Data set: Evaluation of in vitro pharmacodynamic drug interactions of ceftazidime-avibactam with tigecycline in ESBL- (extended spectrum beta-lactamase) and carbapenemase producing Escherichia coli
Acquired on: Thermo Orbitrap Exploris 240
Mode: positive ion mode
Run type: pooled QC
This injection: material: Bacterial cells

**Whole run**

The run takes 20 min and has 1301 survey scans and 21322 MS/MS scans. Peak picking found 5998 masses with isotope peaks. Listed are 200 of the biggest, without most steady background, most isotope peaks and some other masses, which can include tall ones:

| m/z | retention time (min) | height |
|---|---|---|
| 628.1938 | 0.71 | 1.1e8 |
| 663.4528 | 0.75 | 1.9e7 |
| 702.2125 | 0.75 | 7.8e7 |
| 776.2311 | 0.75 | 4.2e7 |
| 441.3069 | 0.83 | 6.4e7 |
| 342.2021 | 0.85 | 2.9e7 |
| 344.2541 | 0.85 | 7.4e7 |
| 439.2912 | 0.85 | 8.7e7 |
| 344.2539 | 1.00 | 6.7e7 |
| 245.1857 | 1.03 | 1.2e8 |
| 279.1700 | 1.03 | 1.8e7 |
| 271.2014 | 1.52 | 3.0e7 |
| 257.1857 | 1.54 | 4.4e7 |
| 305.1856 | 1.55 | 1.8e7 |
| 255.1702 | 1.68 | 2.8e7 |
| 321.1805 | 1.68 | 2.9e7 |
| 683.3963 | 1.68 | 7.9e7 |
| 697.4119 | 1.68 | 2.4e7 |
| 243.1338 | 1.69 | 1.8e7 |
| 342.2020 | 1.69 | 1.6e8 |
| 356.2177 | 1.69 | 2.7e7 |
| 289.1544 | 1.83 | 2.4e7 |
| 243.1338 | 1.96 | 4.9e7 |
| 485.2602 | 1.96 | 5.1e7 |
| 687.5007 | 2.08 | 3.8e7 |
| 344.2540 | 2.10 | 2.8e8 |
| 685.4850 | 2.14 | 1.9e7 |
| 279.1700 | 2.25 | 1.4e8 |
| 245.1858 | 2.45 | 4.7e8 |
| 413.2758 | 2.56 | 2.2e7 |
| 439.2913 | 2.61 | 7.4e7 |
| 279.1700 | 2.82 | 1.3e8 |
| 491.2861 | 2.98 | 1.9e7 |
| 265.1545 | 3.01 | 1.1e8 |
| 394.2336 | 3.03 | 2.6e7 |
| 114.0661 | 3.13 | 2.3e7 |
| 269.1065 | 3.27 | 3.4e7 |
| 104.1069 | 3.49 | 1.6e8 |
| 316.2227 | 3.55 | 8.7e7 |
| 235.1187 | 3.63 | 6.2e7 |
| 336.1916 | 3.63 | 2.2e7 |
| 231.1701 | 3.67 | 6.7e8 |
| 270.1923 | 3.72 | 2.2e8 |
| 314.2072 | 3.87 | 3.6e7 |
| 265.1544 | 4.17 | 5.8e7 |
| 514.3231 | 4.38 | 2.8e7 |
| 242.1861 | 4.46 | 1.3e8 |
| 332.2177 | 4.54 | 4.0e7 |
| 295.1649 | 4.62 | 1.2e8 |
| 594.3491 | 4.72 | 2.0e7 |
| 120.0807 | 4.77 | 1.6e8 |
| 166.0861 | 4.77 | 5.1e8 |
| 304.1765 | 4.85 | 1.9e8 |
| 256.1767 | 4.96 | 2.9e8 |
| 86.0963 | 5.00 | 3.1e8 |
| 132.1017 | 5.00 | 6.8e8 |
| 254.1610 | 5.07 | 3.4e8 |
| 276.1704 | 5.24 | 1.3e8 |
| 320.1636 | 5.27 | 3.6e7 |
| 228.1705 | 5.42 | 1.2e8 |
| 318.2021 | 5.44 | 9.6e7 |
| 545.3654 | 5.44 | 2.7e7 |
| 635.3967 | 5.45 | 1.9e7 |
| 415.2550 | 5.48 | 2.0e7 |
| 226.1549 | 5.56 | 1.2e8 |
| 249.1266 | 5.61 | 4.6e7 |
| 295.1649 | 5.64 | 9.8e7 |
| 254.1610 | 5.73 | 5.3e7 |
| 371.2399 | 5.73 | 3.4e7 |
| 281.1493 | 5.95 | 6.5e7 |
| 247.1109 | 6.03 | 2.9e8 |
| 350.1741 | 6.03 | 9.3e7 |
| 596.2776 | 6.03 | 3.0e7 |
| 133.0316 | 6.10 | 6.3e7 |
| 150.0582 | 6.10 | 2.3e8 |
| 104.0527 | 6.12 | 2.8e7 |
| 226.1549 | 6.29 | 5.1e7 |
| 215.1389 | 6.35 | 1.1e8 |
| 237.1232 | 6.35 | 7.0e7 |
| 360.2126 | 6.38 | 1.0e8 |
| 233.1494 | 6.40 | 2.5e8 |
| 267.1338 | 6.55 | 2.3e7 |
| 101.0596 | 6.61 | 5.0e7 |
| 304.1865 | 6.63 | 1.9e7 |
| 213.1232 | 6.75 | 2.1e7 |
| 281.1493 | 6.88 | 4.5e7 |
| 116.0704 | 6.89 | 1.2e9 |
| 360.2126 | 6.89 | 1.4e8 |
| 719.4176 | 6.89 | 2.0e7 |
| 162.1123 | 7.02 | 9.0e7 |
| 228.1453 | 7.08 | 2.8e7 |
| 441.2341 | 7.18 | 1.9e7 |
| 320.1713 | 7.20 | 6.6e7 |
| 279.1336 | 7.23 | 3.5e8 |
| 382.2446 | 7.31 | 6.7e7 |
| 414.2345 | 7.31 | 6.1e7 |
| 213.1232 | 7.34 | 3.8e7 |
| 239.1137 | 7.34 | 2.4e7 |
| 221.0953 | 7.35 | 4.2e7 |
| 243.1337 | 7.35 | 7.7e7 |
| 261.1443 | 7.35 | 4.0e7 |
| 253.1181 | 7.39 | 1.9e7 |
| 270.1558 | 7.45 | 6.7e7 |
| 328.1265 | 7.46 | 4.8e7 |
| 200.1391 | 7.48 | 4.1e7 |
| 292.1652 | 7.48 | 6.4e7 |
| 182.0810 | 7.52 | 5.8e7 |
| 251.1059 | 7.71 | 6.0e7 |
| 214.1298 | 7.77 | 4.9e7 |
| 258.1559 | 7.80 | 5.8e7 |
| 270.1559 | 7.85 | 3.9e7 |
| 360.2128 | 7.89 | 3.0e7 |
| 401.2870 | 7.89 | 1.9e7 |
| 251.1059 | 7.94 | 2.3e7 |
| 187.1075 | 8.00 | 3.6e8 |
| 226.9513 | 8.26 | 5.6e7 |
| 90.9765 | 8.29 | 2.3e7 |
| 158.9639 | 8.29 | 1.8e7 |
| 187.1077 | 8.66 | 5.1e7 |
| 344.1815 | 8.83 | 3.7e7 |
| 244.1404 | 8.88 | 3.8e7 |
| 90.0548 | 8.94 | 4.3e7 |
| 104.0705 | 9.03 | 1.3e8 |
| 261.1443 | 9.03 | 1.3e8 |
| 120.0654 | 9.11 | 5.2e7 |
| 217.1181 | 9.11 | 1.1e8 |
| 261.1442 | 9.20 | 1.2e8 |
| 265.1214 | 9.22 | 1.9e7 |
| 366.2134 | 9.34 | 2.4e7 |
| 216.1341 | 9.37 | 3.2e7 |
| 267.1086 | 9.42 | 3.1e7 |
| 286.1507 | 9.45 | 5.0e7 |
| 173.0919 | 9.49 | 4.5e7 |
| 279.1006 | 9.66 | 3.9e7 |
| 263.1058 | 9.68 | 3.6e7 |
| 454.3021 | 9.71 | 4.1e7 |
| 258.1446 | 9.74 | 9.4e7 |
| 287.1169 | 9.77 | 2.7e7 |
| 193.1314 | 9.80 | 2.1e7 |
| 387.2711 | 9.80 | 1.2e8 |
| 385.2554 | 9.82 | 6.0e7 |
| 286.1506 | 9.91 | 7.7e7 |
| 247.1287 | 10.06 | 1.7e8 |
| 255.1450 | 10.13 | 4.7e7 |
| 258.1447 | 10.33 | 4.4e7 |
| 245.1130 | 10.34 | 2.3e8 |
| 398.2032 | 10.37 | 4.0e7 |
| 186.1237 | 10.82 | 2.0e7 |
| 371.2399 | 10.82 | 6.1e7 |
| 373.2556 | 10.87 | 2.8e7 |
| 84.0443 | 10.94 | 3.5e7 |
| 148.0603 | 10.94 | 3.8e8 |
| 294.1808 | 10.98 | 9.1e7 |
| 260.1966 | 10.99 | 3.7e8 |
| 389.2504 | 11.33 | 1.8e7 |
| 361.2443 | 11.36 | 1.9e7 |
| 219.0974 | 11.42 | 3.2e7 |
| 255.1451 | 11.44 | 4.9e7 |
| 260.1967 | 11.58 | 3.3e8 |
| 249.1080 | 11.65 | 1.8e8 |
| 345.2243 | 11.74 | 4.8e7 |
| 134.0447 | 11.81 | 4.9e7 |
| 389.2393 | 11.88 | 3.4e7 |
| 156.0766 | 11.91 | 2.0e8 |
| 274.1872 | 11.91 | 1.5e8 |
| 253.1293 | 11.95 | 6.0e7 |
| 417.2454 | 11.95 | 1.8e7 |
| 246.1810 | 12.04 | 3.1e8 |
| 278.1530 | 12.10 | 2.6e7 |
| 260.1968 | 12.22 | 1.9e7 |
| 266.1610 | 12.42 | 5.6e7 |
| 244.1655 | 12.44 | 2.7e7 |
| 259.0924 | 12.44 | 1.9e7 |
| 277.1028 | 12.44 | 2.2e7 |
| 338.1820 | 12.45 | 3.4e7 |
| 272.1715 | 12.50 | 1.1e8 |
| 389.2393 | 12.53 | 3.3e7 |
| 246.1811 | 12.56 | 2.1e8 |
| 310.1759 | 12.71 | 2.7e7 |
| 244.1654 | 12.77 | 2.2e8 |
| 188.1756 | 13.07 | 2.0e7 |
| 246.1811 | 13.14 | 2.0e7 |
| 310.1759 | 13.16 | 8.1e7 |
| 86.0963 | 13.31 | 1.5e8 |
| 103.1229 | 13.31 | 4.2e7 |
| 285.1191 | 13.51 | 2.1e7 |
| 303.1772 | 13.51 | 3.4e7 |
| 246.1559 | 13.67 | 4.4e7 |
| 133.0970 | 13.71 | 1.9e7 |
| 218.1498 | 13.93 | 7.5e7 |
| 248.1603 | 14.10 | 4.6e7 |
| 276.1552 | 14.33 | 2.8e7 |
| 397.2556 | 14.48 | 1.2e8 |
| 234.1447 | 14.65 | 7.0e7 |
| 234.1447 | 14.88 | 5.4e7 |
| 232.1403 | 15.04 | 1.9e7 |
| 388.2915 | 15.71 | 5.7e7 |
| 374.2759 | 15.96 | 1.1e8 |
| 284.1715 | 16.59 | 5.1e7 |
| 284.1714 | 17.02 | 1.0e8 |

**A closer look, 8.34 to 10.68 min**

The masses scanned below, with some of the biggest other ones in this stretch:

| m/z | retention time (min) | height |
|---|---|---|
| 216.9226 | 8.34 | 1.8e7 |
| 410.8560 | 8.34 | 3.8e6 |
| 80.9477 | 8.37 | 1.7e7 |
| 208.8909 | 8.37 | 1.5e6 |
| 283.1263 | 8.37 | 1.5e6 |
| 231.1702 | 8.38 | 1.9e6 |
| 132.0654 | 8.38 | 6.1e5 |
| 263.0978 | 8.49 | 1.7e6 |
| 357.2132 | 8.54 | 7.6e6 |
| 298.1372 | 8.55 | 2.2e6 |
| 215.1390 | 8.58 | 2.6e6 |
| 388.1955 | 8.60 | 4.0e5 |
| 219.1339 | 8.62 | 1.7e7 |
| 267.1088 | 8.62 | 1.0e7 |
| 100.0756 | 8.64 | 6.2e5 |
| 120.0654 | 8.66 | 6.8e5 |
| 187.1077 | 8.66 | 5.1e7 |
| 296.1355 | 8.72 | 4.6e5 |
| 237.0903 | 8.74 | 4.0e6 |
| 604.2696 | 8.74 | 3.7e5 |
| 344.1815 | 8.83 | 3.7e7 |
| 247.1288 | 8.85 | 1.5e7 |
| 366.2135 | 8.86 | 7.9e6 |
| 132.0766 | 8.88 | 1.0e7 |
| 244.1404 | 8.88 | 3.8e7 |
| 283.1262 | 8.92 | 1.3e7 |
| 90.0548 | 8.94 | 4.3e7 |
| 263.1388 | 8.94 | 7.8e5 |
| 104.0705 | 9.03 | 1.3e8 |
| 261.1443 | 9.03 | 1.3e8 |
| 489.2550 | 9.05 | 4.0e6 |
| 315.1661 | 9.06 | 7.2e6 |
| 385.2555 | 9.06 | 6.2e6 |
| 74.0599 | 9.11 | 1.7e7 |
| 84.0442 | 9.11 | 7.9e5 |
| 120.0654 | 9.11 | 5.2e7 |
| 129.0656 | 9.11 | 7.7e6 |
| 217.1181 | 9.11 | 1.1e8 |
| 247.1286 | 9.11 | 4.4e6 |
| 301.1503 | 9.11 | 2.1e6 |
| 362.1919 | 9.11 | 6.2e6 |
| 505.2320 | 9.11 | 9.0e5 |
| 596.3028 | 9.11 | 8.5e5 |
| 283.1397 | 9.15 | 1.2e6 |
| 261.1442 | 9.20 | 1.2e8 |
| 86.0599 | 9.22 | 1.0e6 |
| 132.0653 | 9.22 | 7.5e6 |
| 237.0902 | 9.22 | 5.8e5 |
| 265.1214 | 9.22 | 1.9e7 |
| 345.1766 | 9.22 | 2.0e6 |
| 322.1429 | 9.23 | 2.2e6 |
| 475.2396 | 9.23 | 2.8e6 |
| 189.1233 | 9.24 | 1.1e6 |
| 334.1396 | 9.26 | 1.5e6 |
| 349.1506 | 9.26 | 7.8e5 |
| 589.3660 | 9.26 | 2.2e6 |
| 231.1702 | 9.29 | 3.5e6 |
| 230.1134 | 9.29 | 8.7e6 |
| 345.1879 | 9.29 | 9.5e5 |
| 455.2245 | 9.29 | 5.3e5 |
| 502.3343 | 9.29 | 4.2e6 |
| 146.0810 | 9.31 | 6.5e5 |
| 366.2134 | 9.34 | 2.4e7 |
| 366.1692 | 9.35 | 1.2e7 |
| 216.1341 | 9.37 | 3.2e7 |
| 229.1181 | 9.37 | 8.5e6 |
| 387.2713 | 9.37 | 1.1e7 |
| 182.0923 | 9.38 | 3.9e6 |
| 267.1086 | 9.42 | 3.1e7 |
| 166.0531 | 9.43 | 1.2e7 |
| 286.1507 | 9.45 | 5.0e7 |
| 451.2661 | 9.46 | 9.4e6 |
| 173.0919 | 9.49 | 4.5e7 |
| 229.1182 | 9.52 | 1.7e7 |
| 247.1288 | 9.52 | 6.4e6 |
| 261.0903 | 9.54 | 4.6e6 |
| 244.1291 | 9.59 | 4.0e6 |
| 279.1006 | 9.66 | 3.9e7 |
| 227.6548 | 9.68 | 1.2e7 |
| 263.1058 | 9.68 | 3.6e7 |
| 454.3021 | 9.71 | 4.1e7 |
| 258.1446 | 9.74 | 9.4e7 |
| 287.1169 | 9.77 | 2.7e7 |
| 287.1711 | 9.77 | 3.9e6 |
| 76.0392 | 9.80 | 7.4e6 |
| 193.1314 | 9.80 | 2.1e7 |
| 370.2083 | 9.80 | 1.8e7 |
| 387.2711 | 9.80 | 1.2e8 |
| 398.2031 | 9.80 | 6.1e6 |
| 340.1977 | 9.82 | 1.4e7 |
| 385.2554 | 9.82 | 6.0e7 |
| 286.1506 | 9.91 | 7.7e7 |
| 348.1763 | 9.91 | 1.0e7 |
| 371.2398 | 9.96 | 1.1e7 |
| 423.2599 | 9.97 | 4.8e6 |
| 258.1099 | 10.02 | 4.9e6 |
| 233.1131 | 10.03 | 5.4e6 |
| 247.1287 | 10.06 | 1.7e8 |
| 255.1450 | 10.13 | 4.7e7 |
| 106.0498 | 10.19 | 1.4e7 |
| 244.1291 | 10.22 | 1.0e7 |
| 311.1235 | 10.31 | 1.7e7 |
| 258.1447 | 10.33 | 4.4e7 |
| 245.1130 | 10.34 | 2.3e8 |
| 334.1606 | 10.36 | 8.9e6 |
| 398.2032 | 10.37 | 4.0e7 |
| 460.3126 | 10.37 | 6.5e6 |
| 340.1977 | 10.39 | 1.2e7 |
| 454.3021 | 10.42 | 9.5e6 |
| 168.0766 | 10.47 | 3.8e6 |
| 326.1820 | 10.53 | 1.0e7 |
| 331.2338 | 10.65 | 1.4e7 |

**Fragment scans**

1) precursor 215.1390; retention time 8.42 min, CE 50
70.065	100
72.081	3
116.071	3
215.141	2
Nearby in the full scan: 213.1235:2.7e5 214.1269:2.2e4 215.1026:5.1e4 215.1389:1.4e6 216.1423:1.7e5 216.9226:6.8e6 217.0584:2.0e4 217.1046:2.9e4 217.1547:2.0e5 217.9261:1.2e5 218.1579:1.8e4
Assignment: [M+H]+ of C10H18N2O3; probably H-Pro-Val-OH, CC(C)C(NC(=O)C1CCCN1)C(=O)O or a near isomer.
Fragment ions: 215.141 = precursor | 70.065 = C4H8N+

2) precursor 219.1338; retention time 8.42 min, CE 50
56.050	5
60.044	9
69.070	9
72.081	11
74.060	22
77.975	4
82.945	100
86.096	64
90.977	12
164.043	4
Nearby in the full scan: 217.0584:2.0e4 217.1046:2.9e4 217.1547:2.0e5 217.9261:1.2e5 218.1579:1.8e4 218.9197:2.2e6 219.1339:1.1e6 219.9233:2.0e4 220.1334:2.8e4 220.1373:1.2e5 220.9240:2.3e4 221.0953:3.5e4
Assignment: C9H19N2O4+; most likely C9H18N2O4 as [M+H]+. No structure assigned. Some main peaks are unassigned, so the spectrum may be mixed. The spectrum may be mixed.

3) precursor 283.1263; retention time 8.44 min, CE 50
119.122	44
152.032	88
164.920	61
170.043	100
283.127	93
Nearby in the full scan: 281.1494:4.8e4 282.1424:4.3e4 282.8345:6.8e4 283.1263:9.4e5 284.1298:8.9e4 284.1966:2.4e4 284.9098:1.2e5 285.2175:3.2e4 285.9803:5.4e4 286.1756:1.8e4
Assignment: Tentative composition C11H20N2NaO5+.
Fragment ions: 283.127 = precursor | 170.043 = C5H9NNaO4+ | 152.032 = C5H7NNaO3+
Possible structures for C11H20N2O5 [M+Na]+ (probability): gamma-Glutamylleucine, CC(C)CC(NC(=O)CCC(N)C(=O)O)C(=O)O, p=15% | gamma-Glu-Ile, CCC(C)C(NC(=O)CCC(N)C(=O)O)C(=O)O, p=4% | none of these, p=81%

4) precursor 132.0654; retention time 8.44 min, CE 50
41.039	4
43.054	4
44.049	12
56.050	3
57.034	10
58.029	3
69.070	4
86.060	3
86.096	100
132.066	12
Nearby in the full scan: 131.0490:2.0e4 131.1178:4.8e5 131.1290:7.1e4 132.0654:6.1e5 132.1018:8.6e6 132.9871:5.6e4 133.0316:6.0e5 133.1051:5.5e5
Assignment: Composition C5H10NO3+; not identified further. Some main peaks are unassigned, so the spectrum may be mixed. The spectrum may be mixed.

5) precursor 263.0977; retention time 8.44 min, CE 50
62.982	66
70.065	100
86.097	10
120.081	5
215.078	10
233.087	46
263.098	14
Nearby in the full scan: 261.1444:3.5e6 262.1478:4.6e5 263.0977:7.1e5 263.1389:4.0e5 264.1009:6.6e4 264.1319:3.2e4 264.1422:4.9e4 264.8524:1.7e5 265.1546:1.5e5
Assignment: Losses from the precursor: CH2O to 233.087. Small ions: 120.081 C8H10N+, 70.065 C4H8N+. Possible markers: 70.065 (proline immonium). No formula scored well. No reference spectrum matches.

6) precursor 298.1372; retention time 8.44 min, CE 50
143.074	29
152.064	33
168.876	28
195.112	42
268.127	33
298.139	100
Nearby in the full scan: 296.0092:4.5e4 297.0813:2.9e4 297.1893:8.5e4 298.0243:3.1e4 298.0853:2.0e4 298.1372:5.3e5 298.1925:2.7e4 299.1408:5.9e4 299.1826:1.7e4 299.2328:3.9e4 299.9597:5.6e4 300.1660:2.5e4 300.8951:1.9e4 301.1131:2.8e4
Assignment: Tentative composition C11H21N3NaO5+. This ion alone may not settle the call.

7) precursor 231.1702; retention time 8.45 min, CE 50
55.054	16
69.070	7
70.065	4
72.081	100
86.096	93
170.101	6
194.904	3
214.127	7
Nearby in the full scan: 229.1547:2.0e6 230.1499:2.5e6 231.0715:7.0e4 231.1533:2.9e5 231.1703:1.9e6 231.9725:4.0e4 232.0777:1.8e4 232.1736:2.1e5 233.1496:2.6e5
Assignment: Tentatively ValylIsoleucine, CCC(C)C(NC(=O)C(N)C(C)C)C(=O)O or a related isomer (C11H22N2O3, [M+H]+). Likely class: Carboxylic acids and derivatives.
Fragment ions: 86.096 = C5H12N+ | 72.081 = C4H10N+ | 70.065 = C4H8N+ | 69.070 = C5H9+ | 55.054 = C4H7+

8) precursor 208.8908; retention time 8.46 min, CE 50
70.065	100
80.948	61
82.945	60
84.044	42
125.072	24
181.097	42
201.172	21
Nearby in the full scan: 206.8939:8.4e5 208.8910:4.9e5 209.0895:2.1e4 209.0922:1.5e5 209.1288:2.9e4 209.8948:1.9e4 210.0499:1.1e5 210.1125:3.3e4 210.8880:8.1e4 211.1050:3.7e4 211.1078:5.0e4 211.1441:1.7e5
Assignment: Reads as inorganic or metal-containing ion. A better scan would help confirm this.

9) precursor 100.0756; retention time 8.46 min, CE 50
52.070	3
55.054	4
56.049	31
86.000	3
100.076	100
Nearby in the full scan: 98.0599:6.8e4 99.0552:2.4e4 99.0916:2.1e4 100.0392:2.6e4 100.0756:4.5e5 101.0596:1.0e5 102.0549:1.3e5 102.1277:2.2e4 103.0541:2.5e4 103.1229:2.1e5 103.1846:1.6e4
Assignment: Composition C5H10NO+; not identified further.
Fragment ions: 100.076 = precursor | 56.049 = C3H6N+ loss of C2H4O | 55.054 = C4H7+ loss of CH3NO

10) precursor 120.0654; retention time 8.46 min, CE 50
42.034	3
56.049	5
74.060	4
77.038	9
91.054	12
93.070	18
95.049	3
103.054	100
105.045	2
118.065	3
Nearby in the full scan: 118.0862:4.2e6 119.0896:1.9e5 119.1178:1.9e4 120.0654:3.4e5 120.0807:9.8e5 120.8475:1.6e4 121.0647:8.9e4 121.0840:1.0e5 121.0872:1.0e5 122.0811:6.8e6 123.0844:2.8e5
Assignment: Composition C4H10NO3+; not identified further. The spectrum may be mixed.

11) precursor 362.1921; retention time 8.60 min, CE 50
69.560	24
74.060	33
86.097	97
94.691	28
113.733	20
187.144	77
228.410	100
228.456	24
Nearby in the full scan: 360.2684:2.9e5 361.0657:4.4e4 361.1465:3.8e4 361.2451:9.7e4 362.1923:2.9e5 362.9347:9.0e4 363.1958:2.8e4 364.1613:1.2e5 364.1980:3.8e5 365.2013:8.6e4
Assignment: C15H28N3O7+; most likely C15H27N3O7 as [M+H]+. No structure assigned.
Fragment ions: 187.144 = C9H19N2O2+ | 86.097 = C5H12N+ | 74.060 = C3H8NO+

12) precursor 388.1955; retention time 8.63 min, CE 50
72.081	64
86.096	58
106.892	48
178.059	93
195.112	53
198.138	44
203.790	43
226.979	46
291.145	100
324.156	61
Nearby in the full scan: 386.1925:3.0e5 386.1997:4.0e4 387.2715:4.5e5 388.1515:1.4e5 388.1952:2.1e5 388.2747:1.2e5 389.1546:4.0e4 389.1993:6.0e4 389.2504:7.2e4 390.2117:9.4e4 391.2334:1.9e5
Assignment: C17H27N5NaO4+; most likely C17H27N5O4 as [M+Na]+. No structure assigned.
Fragment ions: 291.145 = C14H19N4O3+ loss of C3H8NNaO | 178.059 = C6H9N3NaO2+ | 86.096 = C5H12N+ | 72.081 = C4H10N+
Possible structures for C17H27N5O4 [M+Na]+ (probability): CCC(C)C(N)C(=O)NC(Cc1cnc[nH]1)C(=O)N1CCCC1C(=O)O, p=15% | CC(C)CC(N)C(=O)NC(Cc1cnc[nH]1)C(=O)N1CCCC1C(=O)O, p=6% | none of these, p=79%

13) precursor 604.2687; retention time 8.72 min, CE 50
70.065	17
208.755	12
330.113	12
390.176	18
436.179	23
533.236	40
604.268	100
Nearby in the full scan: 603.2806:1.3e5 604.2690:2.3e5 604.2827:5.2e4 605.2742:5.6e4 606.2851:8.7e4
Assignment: C25H39N7NaO9+; most likely C25H39N7O9 as [M+Na]+. No structure assigned.
Fragment ions: 604.268 = precursor | 533.236 = C24H33N6O8+ | 70.065 = C4H8N+

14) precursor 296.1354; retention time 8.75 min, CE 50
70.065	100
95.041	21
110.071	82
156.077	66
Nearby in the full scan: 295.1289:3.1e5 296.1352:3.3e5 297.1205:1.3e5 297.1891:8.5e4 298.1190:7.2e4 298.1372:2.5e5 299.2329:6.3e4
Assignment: Tentative composition C12H18N5O4+.
Fragment ions: 156.077 = C6H10N3O2+ | 110.071 = C5H8N3+ | 70.065 = C4H8N+
Possible structures for C12H17N5O4 [M+H]+ (probability): NC(=O)N1CCCC1C(=O)OC(=O)C(N)Cc1cnc[nH]1, p=10% | none of these, p=90%

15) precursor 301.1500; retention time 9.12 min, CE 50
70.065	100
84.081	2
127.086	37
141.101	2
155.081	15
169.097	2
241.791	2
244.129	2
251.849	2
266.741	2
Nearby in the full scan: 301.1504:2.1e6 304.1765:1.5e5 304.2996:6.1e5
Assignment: C12H21N4O5+; most likely C12H20N4O5 as [M+H]+. No structure assigned.
Fragment ions: 155.081 = C7H11N2O2+ | 127.086 = C6H11N2O+ | 70.065 = C4H8N+
Possible structures for C12H20N4O5 [M+H]+ (probability): CC(NC(=O)C1CCCN1C(=O)CN)C(=O)NCC(=O)O (in silico), p=14% | none of these, p=86%

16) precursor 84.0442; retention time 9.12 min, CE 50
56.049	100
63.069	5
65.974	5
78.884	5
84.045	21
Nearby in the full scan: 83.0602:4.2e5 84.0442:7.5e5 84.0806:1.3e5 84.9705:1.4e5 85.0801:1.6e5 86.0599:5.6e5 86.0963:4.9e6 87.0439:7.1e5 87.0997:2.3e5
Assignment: Composition C4H6NO+; not identified further. May be an in-source fragment.
Fragment ions: 84.045 = precursor | 56.049 = C3H6N+ loss of CO

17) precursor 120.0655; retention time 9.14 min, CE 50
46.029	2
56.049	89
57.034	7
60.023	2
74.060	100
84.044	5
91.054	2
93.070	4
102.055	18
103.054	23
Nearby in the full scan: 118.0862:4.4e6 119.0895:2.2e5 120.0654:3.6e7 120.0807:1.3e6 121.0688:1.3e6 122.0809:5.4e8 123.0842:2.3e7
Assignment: C4H10NO3+; most likely C4H9NO3 as [M+H]+. No structure assigned. Likely class: Carboxylic acids and derivatives.
Fragment ions: 102.055 = C4H8NO2+ loss of H2O | 84.044 = C4H6NO+ loss of 2 H2O | 74.060 = C3H8NO+ loss of CH2O2 | 57.034 = C3H5O+ loss of CH5NO2 | 56.049 = C3H6N+ loss of CH2O2 + H2O
Possible structures for C4H9NO3 [M+H]+ (probability): threonine, CC(O)C(N)C(=O)O, p=16% | none of these, p=84%

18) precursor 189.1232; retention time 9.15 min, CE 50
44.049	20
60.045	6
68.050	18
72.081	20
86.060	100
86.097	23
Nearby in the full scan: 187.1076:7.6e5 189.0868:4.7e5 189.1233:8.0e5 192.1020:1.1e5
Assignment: C8H17N2O3+; most likely C8H16N2O3 as [M+H]+. No structure assigned. Likely class: Carboxylic acids and derivatives.
Fragment ions: 86.097 = C5H12N+ | 86.060 = C4H8NO+ | 72.081 = C4H10N+ | 68.050 = C4H6N+ | 60.045 = C2H6NO+ | 44.049 = C2H6N+

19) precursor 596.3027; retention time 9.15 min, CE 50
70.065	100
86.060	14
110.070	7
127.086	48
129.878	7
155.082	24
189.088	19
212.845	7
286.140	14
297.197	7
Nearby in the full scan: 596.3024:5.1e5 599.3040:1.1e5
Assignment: Composition C26H42N7O9+; not identified further.
Fragment ions: 155.082 = C7H11N2O2+ | 127.086 = C6H11N2O+ | 110.070 = C5H8N3+ | 86.060 = C4H8NO+ | 70.065 = C4H8N+

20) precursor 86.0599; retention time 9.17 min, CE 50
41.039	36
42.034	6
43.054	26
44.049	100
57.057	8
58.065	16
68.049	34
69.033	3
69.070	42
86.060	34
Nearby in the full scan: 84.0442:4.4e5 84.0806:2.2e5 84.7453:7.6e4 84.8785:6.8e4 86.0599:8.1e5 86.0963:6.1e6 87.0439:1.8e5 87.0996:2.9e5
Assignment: C4H8NO+; most likely C4H7NO as [M+H]+. No structure assigned.
Fragment ions: 86.060 = precursor | 68.049 = C4H6N+ loss of H2O | 58.065 = C3H8N+ loss of CO | 44.049 = C2H6N+ loss of C2H2O | 43.054 = C3H7+ loss of HNCO | 42.034 = C2H4N+ loss of C2H4O | 41.039 = C3H5+ loss of CH3NO
Possible structures for C4H7NO [M+H]+ (probability): pyrrolidin-3-one, O=C1CCNC1, p=10% | 2-methylazetidin-3-one, CC1NCC1=O, p=3% | none of these, p=87%

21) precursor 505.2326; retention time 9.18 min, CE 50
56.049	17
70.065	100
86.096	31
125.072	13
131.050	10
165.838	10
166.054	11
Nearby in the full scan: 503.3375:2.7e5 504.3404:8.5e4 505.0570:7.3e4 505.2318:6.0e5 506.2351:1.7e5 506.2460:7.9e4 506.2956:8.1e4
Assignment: Composition C21H37N4O8S+; not identified further.
Fragment ions: 166.054 = C5H12NO3S+ | 131.050 = C9H7O+ | 125.072 = C6H9N2O+ | 86.096 = C5H12N+ | 70.065 = C4H8N+ | 56.049 = C3H6N+

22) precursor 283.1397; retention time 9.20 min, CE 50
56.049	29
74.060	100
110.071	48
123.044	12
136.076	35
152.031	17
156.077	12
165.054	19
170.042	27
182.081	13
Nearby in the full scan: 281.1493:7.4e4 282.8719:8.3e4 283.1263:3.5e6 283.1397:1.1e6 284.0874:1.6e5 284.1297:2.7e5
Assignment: Composition C12H19N4O4+; not identified further. This ion alone may not settle the call.
Fragment ions: 182.081 = C9H12NO3+ | 165.054 = C9H9O3+ | 156.077 = C6H10N3O2+ | 136.076 = C8H10NO+ | 123.044 = C7H7O2+ | 110.071 = C5H8N3+ | 74.060 = C3H8NO+ | 56.049 = C3H6N+

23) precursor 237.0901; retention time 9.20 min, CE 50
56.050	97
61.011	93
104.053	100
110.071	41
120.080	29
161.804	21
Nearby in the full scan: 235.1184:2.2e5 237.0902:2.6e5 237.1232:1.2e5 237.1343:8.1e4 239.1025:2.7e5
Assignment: C8H17N2O4S+; most likely C8H16N2O4S as [M+H]+. No structure assigned. Likely class: Carboxylic acids and derivatives.
Fragment ions: 104.053 = C4H10NS+ | 61.011 = C2H5S+ | 56.050 = C3H6N+
Possible structures for C8H16N2O4S [M+H]+ (probability): CSCCC(N)C(=O)NC(CO)C(=O)O, p=46% | none of these, p=54%

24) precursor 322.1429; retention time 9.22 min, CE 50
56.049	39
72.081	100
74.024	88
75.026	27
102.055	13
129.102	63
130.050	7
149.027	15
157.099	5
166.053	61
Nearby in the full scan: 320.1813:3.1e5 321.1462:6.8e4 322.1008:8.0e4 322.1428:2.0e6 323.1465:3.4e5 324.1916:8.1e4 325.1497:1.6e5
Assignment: C12H24N3O5S+; most likely C12H23N3O5S as [M+H]+. No structure assigned. Likely class: Polypeptides.
Fragment ions: 166.053 = C5H12NO3S+ | 149.027 = C5H9O3S+ | 130.050 = C5H8NO3+ | 129.102 = C6H13N2O+ | 102.055 = C4H8NO2+ | 74.024 = C2H4NO2+ | 72.081 = C4H10N+ | 56.049 = C3H6N+
Possible structures for C12H23N3O5S [M+H]+ (probability): CC(C)C(NC(=O)CN)C(=O)NC(CCS(C)=O)C(=O)O (in silico), p=11% | CC(C)C(N)C(=O)NCC(=O)NC(CCS(C)=O)C(=O)O (in silico), p=3% | none of these, p=86%

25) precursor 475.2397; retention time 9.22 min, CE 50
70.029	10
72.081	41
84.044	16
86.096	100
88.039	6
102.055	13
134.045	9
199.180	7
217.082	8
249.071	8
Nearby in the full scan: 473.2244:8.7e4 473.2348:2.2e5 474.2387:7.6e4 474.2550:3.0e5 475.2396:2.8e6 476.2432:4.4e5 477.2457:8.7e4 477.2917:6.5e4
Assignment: Composition C20H35N4O9+; not identified further. Likely class: Polypeptides.
Fragment ions: 249.071 = C8H13N2O7+ | 217.082 = C8H13N2O5+ | 199.180 = C11H23N2O+ | 134.045 = C4H8NO4+ | 102.055 = C4H8NO2+ | 88.039 = C3H6NO2+ | 86.096 = C5H12N+ | 84.044 = C4H6NO+ | 72.081 = C4H10N+ | 70.029 = C3H4NO+

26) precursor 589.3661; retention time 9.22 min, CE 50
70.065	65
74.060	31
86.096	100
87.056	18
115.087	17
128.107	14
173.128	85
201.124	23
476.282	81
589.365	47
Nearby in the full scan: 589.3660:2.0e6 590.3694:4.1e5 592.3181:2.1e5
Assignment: C25H49N8O8+; most likely C25H48N8O8 as [M+H]+. No structure assigned. Likely class: Carboxylic acids and derivatives.
Fragment ions: 589.365 = precursor | 476.282 = C19H38N7O7+ | 201.124 = C9H17N2O3+ | 173.128 = C8H17N2O2+ | 128.107 = C7H14NO+ | 115.087 = C5H11N2O+ | 87.056 = C3H7N2O+ | 86.096 = C5H12N+ | 74.060 = C3H8NO+ | 70.065 = C4H8N+

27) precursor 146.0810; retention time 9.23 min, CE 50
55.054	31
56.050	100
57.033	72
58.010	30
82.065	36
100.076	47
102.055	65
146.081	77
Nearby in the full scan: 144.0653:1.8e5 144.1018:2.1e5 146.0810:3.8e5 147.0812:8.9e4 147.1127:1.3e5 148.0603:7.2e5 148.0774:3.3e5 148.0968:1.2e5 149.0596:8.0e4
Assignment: C6H12NO3+; most likely C6H11NO3 as [M+H]+. No structure assigned.
Fragment ions: 146.081 = precursor | 102.055 = C4H8NO2+ loss of C2H4O | 100.076 = C5H10NO+ loss of CH2O2 | 82.065 = C5H8N+ loss of CH2O2 + H2O | 57.033 = C3H5O+ loss of C3H7NO2 | 56.050 = C3H6N+ loss of C3H6O3 | 55.054 = C4H7+ loss of C2H5NO3

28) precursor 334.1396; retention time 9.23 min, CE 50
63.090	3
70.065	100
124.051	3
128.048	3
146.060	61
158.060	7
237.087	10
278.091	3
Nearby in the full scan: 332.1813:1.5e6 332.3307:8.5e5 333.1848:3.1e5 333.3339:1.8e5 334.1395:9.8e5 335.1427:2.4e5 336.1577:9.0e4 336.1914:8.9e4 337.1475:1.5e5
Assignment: C16H20N3O5+; most likely C16H19N3O5 as [M+H]+. No structure assigned.
Fragment ions: 237.087 = C11H13N2O4+ loss of C5H7NO | 158.060 = C10H8NO+ | 146.060 = C9H8NO+ | 70.065 = C4H8N+
Possible structures for C16H19N3O5 [M+H]+ (probability): O=C(O)C(CC1(O)C(=O)Nc2ccccc21)NC(=O)C1CCCN1 (in silico), p=16% | none of these, p=84%

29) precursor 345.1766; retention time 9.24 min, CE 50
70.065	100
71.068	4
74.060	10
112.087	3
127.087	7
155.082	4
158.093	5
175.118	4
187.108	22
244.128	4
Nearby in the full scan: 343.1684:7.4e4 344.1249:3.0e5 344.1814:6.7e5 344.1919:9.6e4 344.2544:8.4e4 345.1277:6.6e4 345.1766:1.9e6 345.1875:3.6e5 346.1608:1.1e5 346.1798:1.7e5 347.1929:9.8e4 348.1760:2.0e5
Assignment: C14H25N4O6+; most likely C14H24N4O6 as [M+H]+. No structure assigned.
Fragment ions: 187.108 = C8H15N2O3+ | 158.093 = C6H12N3O2+ | 127.087 = C6H11N2O+ | 74.060 = C3H8NO+ | 70.065 = C4H8N+
Possible structures for C14H24N4O6 [M+H]+ (probability): CC(NC(=O)C1CCCN1C(=O)CNC(=O)C(N)C(C)O)C(=O)O (in silico), p=18% | none of these, p=82%

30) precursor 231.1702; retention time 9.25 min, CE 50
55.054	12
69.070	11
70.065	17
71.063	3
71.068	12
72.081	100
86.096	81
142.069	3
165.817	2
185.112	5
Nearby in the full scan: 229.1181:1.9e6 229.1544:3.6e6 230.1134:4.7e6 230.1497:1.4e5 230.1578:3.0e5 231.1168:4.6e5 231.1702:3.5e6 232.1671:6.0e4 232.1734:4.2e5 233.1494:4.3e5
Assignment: C11H23N2O3+; most likely C11H22N2O3 as [M+H]+. No structure assigned.
Fragment ions: 86.096 = C5H12N+ | 72.081 = C4H10N+ | 70.065 = C4H8N+ | 69.070 = C5H9+ | 55.054 = C4H7+

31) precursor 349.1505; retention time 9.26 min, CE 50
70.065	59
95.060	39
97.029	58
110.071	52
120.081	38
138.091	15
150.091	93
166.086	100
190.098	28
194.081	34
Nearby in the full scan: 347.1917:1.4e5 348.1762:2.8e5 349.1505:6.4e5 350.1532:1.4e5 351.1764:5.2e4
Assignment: Tentative composition C16H21N4O5+.
Fragment ions: 194.081 = C10H12NO3+ | 190.098 = C10H12N3O+ | 166.086 = C9H12NO2+ | 150.091 = C9H12NO+ | 138.091 = C8H12NO+ | 120.081 = C8H10N+ | 110.071 = C5H8N3+ | 97.029 = C5H5O2+ | 95.060 = C5H7N2+ | 70.065 = C4H8N+

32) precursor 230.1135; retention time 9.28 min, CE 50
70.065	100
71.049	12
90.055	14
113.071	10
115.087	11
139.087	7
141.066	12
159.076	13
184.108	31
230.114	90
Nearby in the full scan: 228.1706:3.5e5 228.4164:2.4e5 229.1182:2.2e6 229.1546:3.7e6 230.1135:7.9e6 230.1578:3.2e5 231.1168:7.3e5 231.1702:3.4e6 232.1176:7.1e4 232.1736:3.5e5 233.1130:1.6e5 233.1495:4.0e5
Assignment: Composition C9H16N3O4+; not identified further.
Fragment ions: 230.114 = precursor | 184.108 = C8H14N3O2+ loss of CH2O2 | 159.076 = C6H11N2O3+ loss of C3H5NO | 141.066 = C6H9N2O2+ loss of C3H7NO2 | 139.087 = C7H11N2O+ loss of C2H5NO3 | 115.087 = C5H11N2O+ | 113.071 = C5H9N2O+ | 90.055 = C3H8NO2+ | 71.049 = C4H7O+ | 70.065 = C4H8N+

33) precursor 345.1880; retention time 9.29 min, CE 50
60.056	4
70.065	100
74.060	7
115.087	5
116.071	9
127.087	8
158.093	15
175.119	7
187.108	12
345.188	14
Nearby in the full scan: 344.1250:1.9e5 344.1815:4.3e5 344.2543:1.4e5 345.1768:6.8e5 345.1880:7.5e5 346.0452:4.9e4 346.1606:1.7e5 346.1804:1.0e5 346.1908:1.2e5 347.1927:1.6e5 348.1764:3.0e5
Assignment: C13H25N6O5+; most likely C13H24N6O5 as [M+H]+. No structure assigned.
Fragment ions: 345.188 = precursor | 187.108 = C8H15N2O3+ | 175.119 = C6H15N4O2+ | 158.093 = C6H12N3O2+ | 127.087 = C6H11N2O+ | 116.071 = C5H10NO2+ | 115.087 = C5H11N2O+ | 74.060 = C3H8NO+ | 70.065 = C4H8N+

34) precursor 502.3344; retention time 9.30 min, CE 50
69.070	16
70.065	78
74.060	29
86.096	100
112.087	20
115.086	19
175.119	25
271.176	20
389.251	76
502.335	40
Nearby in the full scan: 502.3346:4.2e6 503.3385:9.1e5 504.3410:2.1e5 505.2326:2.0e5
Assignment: C22H44N7O6+; most likely C22H43N7O6 as [M+H]+. No structure assigned.
Fragment ions: 502.335 = precursor | 389.251 = C16H33N6O5+ | 271.176 = C12H23N4O3+ | 175.119 = C6H15N4O2+ | 115.086 = C5H11N2O+ | 112.087 = C5H10N3+ | 86.096 = C5H12N+ | 74.060 = C3H8NO+ | 70.065 = C4H8N+ | 69.070 = C5H9+

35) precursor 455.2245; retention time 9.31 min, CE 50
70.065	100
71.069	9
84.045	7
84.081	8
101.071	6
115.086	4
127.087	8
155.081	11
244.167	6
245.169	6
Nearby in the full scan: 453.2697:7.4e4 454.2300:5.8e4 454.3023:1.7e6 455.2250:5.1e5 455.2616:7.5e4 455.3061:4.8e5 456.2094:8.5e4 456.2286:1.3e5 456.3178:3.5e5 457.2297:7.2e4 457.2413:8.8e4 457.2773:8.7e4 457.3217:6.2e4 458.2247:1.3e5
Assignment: C19H31N6O7+; most likely C19H30N6O7 as [M+H]+. No structure assigned. Likely class: Polypeptides.
Fragment ions: 155.081 = C7H11N2O2+ | 127.087 = C6H11N2O+ | 115.086 = C5H11N2O+ | 101.071 = C4H9N2O+ | 84.081 = C5H10N+ | 84.045 = C4H6NO+ | 70.065 = C4H8N+
Possible structures for C19H30N6O7 [M+H]+ (probability): NC(=O)CCC(NC(=O)C1CCCN1C(=O)CNC(=O)C1CCCN1)C(=O)NCC(=O)O, p=12% | NCC(=O)N1CCCC1C(=O)N1CCCC1C(=O)NC(CCC(N)=O)C(=O)NCC(=O)O (in silico), p=9% | none of these, p=79%

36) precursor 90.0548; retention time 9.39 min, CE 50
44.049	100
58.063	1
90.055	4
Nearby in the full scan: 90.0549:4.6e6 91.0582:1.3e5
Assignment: Tentatively Alanine, CC(N)C(=O)O (C3H7NO2, [M+H]+).
Fragment ions: 90.055 = precursor | 44.049 = C2H6N+ loss of CH2O2
Possible structures for C3H7NO2 [M+H]+ (probability): Alanine, CC(N)C(=O)O, p=51% | Sarcosine, CNCC(=O)O, p=13% | none of these, p=36%

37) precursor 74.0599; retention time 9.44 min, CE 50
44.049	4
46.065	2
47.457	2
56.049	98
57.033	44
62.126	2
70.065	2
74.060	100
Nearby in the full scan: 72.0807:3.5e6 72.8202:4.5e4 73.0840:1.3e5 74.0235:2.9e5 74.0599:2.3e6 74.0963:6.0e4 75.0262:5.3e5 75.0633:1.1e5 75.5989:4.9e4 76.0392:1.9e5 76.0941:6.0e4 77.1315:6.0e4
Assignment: This mass peaks at the same time as that of scan 17, which has this ion among its fragments, so it may be a piece broken off in the ion source. Going by this scan only: C3H8NO+; most likely C3H7NO as [M+H]+. No structure assigned.
Fragment ions: 74.060 = precursor | 57.033 = C3H5O+ loss of NH3 | 56.049 = C3H6N+ loss of H2O | 44.049 = C2H6N+ loss of CH2O
Possible structures for C3H7NO [M+H]+ (probability): Aminoacetone, CC(=O)CN, p=16% | Propanamide, CCC(N)=O, p=4% | none of these, p=80%

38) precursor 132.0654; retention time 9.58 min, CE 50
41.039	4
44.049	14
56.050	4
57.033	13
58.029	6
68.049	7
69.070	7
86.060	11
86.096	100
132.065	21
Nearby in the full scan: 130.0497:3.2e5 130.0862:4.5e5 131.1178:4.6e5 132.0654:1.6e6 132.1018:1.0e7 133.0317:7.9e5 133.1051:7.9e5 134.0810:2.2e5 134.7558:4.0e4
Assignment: Composition C5H10NO3+; not identified further. Some main peaks are unassigned, so the spectrum may be mixed. The spectrum may be mixed.

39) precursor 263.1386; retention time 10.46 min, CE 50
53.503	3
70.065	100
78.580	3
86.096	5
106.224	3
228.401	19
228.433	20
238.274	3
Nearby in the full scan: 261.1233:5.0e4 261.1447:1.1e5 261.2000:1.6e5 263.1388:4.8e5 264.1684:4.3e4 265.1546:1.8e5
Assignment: Tentative composition C14H19N2O3+. May be an in-source fragment.
Fragment ions: 86.096 = C5H12N+ | 70.065 = C4H8N+

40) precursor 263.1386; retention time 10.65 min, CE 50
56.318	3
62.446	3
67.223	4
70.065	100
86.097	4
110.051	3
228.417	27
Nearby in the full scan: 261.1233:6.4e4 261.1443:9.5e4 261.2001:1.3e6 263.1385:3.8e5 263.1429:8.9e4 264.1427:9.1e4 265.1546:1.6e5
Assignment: Tentative composition C14H19N2O3+.
Fragment ions: 70.065 = C4H8N+
Possible structures for C14H18N2O3 [M+H]+ (probability): Prolylyphenylalanine, O=C(O)C(Cc1ccccc1)NC(=O)C1CCCN1, p=26% | none of these, p=74%

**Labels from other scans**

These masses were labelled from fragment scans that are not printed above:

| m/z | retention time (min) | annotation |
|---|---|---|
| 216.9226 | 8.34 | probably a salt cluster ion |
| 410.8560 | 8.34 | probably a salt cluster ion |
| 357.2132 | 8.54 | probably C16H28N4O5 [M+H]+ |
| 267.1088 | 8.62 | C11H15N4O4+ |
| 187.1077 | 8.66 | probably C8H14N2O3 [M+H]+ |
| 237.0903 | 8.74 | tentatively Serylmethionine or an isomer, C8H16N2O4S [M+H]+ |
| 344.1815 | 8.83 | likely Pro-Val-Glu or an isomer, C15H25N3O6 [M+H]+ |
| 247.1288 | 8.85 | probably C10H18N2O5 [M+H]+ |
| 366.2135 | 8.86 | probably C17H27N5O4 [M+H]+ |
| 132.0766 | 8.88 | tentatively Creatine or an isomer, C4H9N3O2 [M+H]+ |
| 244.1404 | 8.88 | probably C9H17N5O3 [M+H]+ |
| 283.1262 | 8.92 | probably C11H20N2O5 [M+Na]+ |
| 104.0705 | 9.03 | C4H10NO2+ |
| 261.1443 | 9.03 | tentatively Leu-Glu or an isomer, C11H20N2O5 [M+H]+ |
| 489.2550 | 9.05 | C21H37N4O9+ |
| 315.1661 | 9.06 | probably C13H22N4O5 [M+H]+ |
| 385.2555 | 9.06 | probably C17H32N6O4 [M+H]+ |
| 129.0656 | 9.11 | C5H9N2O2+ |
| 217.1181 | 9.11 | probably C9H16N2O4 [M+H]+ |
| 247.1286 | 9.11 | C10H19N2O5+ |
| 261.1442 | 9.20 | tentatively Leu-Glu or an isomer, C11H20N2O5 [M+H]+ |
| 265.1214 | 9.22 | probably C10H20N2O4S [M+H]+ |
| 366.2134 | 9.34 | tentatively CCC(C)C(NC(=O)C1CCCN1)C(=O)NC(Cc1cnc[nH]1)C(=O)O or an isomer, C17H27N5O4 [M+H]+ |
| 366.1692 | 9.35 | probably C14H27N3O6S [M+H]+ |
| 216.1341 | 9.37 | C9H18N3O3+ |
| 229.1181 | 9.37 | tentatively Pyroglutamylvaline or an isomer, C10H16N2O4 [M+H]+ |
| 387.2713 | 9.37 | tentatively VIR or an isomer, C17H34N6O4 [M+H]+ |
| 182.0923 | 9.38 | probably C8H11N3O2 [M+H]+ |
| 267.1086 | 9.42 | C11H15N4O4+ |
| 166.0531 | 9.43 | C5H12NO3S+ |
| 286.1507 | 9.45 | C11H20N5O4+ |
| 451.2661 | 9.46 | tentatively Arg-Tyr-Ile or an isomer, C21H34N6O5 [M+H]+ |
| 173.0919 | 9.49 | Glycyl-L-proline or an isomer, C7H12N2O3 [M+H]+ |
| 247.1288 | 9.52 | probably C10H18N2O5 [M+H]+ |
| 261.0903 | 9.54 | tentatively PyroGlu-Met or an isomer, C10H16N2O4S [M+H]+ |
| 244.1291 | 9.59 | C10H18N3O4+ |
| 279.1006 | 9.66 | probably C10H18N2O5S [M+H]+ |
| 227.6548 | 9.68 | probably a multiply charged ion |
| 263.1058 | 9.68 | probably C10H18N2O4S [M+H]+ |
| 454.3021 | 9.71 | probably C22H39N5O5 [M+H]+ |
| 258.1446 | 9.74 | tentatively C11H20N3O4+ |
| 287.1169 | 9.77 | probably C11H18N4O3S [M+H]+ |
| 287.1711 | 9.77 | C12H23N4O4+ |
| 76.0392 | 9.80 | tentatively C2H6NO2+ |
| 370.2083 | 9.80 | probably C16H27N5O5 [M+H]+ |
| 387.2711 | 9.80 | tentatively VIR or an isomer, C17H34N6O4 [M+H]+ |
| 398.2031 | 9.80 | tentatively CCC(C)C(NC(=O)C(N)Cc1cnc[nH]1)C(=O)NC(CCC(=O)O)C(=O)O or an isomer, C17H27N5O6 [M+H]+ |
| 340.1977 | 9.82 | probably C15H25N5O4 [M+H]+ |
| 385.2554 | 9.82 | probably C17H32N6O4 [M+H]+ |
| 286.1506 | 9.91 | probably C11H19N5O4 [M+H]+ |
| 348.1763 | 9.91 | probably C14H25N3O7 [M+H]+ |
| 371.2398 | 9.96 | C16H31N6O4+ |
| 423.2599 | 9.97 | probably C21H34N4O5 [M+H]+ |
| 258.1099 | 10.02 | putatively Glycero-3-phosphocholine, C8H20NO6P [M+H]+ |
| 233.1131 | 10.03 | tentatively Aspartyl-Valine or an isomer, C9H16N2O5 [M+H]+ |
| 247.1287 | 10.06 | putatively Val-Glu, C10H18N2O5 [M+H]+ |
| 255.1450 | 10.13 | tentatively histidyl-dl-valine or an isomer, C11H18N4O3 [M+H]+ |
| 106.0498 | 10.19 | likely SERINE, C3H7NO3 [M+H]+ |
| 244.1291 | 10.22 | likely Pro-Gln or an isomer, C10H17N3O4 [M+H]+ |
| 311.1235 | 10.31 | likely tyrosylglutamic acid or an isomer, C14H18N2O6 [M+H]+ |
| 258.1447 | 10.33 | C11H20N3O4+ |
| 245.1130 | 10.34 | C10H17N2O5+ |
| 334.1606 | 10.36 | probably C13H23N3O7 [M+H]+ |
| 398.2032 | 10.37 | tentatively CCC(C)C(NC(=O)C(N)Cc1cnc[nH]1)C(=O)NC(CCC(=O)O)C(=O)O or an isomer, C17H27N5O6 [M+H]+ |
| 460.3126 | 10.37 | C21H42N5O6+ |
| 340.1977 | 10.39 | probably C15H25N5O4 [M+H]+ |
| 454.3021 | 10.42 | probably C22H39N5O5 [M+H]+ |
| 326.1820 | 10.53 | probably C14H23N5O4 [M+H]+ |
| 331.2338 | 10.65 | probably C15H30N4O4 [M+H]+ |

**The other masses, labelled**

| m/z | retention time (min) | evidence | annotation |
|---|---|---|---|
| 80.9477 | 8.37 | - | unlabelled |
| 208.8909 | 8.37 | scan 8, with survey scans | probably an isotope peak of 206.8938 |
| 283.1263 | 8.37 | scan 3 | tentatively C11H20N2NaO5+ |
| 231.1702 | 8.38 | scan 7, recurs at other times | tentatively ValylIsoleucine or an isomer, C11H22N2O3 [M+H]+ (perhaps background, or a peak's tail) |
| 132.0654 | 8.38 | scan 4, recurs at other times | probably C5H10NO3+ (the spectrum may be mixed) (perhaps background, or a peak's tail) |
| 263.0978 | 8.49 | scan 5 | unlabelled |
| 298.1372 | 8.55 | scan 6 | tentatively C11H21N3NaO5+ |
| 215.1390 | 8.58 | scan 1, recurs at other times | likely H-Pro-Val-OH or an isomer, C10H18N2O3 [M+H]+ (perhaps background, or a peak's tail) |
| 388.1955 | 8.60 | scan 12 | probably C17H27N5O4 [M+Na]+ |
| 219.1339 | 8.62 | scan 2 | probably C9H18N2O4 [M+H]+ (the spectrum may be mixed) |
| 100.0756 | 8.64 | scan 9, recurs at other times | C5H10NO+ (perhaps background, or a peak's tail) |
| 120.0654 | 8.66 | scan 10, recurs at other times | probably C4H10NO3+ (the spectrum may be mixed) (perhaps background, or a peak's tail) |
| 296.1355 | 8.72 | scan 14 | tentatively C12H18N5O4+ |
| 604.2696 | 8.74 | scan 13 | probably C25H39N7O9 [M+Na]+ |
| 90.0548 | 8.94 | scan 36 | tentatively Alanine, C3H7NO2 [M+H]+ |
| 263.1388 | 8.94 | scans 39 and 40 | tentatively C14H19N2O3+ |
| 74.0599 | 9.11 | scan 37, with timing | C3H8NO+, probably an in-source fragment of the molecule that gives 120.0654 (C4H9NO3) |
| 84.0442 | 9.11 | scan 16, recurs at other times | C4H6NO+ (perhaps background, or a peak's tail) |
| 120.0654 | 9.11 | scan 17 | probably C4H9NO3 [M+H]+ |
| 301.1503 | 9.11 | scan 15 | probably C12H20N4O5 [M+H]+ |
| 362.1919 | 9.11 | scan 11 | probably C15H27N3O7 [M+H]+ |
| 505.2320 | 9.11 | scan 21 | C21H37N4O8S+ |
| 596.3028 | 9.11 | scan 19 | C26H42N7O9+ |
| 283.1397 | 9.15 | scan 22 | probably C12H19N4O4+ |
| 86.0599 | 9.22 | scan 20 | probably C4H7NO [M+H]+ |
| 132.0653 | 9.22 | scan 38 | probably C5H10NO3+ (the spectrum may be mixed) |
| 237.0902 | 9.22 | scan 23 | probably C8H16N2O4S [M+H]+ |
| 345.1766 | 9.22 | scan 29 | probably C14H24N4O6 [M+H]+ |
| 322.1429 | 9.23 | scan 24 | probably C12H23N3O5S [M+H]+ |
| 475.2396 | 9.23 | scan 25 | C20H35N4O9+ |
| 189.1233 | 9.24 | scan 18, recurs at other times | probably C8H16N2O3 [M+H]+ (perhaps background, or a peak's tail) |
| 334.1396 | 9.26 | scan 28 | probably C16H19N3O5 [M+H]+ |
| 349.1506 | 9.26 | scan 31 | tentatively C16H21N4O5+ |
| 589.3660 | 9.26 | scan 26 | probably C25H48N8O8 [M+H]+ |
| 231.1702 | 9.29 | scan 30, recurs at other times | probably C11H22N2O3 [M+H]+ (perhaps background, or a peak's tail) |
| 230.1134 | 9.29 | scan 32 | C9H16N3O4+ |
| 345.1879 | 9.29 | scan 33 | probably C13H24N6O5 [M+H]+ |
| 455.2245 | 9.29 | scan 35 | probably C19H30N6O7 [M+H]+ |
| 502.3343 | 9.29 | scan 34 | probably C22H43N7O6 [M+H]+ |
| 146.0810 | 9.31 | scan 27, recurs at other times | probably C6H11NO3 [M+H]+ (perhaps background, or a peak's tail) |
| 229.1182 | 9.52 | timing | probably [M+H-H2O]+ of the molecule that gives 247.1288 (C10H18N2O5) |
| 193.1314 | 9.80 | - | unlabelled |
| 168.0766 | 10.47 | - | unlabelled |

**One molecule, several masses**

- At 9.11 min, 2 masses probably come from one molecule, C4H9NO3: 120.0654 [M+H]+ and 74.0599 fragment.
- At 9.52 min, 2 masses probably come from one molecule, C10H18N2O5: 247.1288 [M+H]+ and 229.1182 [M+H-H2O]+.